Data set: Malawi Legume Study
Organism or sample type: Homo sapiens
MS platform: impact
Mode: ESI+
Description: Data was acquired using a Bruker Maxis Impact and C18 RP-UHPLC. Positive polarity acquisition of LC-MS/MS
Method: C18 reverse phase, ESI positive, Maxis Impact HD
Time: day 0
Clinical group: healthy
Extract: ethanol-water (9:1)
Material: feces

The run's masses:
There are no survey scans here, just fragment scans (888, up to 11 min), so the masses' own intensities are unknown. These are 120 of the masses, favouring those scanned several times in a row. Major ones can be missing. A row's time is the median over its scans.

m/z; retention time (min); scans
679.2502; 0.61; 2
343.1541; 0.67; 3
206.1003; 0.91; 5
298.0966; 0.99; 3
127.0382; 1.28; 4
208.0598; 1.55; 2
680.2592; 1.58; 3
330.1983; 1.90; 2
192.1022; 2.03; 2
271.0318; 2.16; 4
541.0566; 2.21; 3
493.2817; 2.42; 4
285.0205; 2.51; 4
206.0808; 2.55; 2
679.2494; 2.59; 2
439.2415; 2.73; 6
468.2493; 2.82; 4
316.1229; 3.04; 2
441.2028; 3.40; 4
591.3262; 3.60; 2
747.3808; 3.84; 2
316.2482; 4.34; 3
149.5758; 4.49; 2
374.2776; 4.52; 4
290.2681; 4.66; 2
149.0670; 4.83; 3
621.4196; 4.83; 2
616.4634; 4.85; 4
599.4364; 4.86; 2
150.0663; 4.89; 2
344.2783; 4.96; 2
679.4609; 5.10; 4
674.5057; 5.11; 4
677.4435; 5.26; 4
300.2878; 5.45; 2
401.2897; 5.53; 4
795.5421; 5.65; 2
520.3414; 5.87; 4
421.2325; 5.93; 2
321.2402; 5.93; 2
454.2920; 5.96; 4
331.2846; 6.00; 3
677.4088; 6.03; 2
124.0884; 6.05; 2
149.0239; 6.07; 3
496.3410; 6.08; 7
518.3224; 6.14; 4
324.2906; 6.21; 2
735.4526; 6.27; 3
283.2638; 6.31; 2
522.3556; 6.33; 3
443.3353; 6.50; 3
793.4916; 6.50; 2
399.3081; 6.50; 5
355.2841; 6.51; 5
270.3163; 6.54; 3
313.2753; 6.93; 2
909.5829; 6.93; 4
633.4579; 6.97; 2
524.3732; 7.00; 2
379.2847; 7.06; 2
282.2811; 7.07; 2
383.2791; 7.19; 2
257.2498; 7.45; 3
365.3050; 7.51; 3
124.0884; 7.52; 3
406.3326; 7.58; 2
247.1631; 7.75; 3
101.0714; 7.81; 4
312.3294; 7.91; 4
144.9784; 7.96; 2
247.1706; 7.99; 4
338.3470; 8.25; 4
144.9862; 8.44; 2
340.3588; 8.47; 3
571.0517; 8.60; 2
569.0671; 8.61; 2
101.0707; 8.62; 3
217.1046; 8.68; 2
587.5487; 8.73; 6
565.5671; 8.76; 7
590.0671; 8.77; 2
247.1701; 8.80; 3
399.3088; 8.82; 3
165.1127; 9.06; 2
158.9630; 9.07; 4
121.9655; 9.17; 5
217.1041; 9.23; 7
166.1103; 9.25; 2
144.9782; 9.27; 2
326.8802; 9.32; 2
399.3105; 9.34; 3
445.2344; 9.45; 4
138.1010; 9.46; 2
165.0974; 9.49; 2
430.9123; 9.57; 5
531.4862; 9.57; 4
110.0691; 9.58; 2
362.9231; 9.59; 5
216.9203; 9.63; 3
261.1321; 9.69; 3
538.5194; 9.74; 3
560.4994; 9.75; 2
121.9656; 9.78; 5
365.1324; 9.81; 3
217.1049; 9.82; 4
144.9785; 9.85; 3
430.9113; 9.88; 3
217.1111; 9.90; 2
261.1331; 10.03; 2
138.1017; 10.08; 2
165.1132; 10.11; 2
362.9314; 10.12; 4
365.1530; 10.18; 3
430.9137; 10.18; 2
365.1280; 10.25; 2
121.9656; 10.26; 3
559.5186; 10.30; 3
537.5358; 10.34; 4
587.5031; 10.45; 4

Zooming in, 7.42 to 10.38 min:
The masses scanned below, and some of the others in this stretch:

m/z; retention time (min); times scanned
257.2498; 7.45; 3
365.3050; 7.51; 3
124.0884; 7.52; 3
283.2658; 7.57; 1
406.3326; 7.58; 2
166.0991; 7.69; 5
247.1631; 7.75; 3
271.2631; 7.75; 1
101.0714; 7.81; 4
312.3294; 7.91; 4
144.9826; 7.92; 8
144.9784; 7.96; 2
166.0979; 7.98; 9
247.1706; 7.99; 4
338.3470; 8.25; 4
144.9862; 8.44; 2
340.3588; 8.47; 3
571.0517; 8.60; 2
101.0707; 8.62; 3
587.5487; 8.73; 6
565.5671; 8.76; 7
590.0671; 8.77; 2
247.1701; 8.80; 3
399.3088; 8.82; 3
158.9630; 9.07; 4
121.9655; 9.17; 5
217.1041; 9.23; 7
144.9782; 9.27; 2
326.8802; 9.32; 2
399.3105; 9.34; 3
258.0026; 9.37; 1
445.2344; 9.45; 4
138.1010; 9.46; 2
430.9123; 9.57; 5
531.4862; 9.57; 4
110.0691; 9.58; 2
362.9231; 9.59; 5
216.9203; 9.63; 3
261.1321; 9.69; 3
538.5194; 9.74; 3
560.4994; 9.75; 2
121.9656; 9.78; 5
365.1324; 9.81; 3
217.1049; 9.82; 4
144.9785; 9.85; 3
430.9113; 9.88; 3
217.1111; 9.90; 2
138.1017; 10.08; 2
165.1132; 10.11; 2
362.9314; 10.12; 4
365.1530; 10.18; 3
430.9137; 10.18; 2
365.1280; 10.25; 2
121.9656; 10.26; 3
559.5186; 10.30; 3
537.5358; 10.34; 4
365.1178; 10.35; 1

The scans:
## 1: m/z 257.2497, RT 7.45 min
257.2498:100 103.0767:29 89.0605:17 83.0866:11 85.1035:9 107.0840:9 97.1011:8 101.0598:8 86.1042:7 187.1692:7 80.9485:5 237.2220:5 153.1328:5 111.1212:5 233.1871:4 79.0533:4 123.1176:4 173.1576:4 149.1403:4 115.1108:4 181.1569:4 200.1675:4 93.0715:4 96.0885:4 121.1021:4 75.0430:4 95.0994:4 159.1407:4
Tentative composition C16H33O2+.

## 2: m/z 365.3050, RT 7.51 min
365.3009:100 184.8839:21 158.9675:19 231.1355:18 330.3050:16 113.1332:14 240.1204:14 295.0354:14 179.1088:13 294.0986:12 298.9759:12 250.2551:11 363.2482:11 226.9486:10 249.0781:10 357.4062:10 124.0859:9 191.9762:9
Tentative composition C23H41O3+. This scan alone may not settle the call.

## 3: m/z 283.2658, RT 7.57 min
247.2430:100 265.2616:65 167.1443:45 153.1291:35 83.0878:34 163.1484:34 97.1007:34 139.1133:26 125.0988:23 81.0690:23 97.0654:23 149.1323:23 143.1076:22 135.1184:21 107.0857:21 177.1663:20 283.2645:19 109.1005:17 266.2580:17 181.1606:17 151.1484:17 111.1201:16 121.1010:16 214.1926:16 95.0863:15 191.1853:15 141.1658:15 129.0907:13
Composition C18H35O2+; not identified further. This scan alone may not settle the call. Much of the strong signal is not assigned to this ion.

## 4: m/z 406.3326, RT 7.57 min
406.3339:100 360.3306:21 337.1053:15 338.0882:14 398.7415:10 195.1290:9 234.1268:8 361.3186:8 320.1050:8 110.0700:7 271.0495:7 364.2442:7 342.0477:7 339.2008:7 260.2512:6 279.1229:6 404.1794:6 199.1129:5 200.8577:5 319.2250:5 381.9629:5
Tentative composition C25H44NO3+. This scan alone may not settle the call.

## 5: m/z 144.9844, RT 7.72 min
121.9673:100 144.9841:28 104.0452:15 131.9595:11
Tentative composition C5H2N2NaS+. Much of the strong signal is not assigned to this ion.

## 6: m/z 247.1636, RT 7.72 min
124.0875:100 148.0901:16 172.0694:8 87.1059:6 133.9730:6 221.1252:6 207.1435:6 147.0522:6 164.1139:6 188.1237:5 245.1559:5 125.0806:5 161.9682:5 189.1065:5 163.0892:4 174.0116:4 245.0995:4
Tentative composition C11H23N2O4+. This scan alone may not settle the call.

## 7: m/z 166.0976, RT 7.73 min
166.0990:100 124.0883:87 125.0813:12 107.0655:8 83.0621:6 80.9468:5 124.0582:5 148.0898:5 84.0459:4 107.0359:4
Tentative composition C8H12N3O+. This scan alone may not settle the call.

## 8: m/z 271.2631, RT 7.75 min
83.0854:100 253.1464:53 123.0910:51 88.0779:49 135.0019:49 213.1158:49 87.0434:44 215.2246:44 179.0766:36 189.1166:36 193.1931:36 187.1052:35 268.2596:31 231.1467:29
Tentative composition C17H35O2+.

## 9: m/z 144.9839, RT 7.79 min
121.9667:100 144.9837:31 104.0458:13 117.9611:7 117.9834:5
Tentative composition C5H2N2NaS+. This scan alone may not settle the call. Much of the strong signal is not assigned to this ion.

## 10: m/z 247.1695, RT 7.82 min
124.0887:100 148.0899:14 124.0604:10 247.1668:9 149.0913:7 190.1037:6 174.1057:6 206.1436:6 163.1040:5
Tentative composition C16H23O2+. This scan alone may not settle the call.

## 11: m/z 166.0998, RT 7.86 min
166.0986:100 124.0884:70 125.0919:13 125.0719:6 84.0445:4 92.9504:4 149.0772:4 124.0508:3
Neutral losses: C2H2O to 124.0884. By mass alone: 125.0719 C6H9N2O+. Formula: undetermined. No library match.

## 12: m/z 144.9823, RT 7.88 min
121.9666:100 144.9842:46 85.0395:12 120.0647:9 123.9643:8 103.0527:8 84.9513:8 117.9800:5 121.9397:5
Tentative composition C5H2N2NaS+. This scan alone may not settle the call. Much of the strong signal is not assigned to this ion.

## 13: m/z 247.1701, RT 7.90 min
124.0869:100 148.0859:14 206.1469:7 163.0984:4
Tentative composition C16H23O2+. This scan alone may not settle the call.

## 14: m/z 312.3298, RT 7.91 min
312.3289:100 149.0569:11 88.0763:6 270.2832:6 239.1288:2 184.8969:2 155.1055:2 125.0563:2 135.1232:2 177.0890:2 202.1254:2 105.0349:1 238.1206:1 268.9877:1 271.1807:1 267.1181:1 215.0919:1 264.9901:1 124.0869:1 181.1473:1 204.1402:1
Neutral losses: C3H6 to 270.2832. By mass alone: 88.0763 C4H10NO+. Formula: undetermined. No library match.

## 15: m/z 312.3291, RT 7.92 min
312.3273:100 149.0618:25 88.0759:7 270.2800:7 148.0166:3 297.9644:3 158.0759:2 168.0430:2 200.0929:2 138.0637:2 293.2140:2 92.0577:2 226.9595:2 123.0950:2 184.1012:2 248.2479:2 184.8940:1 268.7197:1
Tentative composition C20H42NO+. This scan alone may not settle the call.

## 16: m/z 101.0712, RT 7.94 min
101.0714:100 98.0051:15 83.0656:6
Tentative composition C4H9N2O+. This scan alone may not settle the call.

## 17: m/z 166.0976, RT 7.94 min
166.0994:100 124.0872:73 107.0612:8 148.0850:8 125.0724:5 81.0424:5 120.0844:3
Neutral losses: C2H2O to 124.0872. Tentative formulas, best first: C8H12N3O+ 0.64. If right, neutral C8H11N3O, [M+H]+. Under C8H12N3O+: assigned ions: 124.0872 C6H10N3+, 107.0612 C6H7N2+. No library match.

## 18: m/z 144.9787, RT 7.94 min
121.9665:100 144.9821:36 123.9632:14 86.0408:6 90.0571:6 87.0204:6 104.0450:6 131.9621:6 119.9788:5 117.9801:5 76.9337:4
Reads as inorganic or metal-containing ion.

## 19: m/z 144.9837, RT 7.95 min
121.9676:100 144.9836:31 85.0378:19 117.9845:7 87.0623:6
Tentative composition C5H2N2NaS+. Much of the strong signal is not assigned to this ion.

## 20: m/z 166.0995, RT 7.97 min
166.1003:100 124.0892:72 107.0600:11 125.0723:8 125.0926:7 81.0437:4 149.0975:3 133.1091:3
Neutral losses: C2H2O to 124.0892. Formula: undetermined. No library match.

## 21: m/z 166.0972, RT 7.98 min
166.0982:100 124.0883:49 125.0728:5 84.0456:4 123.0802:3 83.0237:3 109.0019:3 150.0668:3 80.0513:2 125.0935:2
Ion C8H12N3O+, likely [M+H]+ of C8H11N3O; structure open.

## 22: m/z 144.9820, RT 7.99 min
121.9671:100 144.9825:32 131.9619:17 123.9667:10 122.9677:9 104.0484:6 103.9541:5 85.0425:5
Reads as inorganic or metal-containing ion.

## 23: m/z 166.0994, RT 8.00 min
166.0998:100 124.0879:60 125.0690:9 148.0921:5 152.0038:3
Neutral losses: C2H2O to 124.0879. Tentative formulas, best first: C6H17NO2P+ 0.08. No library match.

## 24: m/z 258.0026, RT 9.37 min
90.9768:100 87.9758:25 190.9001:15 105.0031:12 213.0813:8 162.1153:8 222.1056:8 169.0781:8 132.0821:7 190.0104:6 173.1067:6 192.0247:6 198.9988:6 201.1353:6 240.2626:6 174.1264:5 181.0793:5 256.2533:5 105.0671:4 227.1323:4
Reads as inorganic or metal-containing ion. This scan alone may not settle the call.

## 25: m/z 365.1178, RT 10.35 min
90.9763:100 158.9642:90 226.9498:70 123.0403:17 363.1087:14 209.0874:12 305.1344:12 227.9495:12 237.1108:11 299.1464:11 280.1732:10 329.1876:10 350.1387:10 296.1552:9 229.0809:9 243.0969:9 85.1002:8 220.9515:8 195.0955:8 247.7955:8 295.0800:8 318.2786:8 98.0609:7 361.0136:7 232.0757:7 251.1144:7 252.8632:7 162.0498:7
By mass alone: 98.0609 C5H8NO+, 85.1002 C6H13+. Formula: undetermined. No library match.

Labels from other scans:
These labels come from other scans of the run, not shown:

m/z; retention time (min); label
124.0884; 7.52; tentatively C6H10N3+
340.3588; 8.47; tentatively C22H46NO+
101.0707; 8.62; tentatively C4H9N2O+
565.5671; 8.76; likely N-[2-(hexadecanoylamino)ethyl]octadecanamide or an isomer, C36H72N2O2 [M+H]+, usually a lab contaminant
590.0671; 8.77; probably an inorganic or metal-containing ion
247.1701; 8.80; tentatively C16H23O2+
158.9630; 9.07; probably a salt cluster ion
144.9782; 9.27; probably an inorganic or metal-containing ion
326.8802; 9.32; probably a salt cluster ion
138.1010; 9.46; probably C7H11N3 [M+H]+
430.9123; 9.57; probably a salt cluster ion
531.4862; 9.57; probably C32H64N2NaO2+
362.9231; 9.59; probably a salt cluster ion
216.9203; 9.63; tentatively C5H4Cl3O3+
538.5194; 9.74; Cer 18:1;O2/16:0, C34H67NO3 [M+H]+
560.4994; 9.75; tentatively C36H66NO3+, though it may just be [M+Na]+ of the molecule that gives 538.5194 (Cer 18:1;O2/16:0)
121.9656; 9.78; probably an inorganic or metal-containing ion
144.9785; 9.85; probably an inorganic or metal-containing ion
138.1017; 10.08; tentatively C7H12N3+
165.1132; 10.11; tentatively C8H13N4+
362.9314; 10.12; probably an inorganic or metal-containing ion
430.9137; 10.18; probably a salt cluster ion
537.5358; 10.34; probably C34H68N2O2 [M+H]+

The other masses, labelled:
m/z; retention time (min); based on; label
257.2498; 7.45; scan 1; tentatively C16H33O2+
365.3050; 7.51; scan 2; tentatively C23H41O3+
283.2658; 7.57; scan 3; probably C18H35O2+ (the spectrum may be mixed)
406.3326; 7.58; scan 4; tentatively C25H44NO3+
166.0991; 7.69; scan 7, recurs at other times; tentatively C8H12N3O+ (perhaps background, or a peak's tail)
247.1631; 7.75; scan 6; tentatively C11H23N2O4+
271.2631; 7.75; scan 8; tentatively C17H35O2+
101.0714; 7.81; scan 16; tentatively C4H9N2O+
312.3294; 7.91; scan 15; tentatively C20H42NO+
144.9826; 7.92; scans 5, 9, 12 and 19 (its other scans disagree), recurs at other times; tentatively C5H2N2NaS+ (the spectrum may be mixed) (perhaps background, or a peak's tail)
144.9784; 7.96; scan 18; probably an inorganic or metal-containing ion
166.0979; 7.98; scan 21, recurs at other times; probably C8H11N3O [M+H]+ (perhaps background, or a peak's tail)
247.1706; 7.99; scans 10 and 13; tentatively C16H23O2+
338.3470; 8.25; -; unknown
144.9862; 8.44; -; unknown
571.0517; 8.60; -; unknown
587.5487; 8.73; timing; probably [M+Na]+ of the molecule that gives 565.5671 (likely N-[2-(hexadecanoylamino)ethyl]octadecanamide or an isomer), usually a lab contaminant
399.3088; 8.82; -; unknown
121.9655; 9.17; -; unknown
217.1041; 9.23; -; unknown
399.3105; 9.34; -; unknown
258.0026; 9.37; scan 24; probably an inorganic or metal-containing ion
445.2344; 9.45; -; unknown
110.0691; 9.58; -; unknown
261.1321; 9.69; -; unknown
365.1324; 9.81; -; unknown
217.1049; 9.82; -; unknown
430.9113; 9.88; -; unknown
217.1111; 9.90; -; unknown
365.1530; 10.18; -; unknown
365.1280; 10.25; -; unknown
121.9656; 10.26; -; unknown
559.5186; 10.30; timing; probably [M+Na]+ of the molecule that gives 537.5358 (C34H68N2O2)
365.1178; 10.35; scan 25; unknown

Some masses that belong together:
- At 8.76 min, 2 masses probably come from one molecule, likely N-[2-(hexadecanoylamino)ethyl]octadecanamide or an isomer (C36H72N2O2), usually a lab contaminant: 565.5671 [M+H]+ and 587.5487 [M+Na]+.
- At 10.34 min, 2 masses probably come from one molecule, C34H68N2O2: 537.5358 [M+H]+ and 559.5186 [M+Na]+.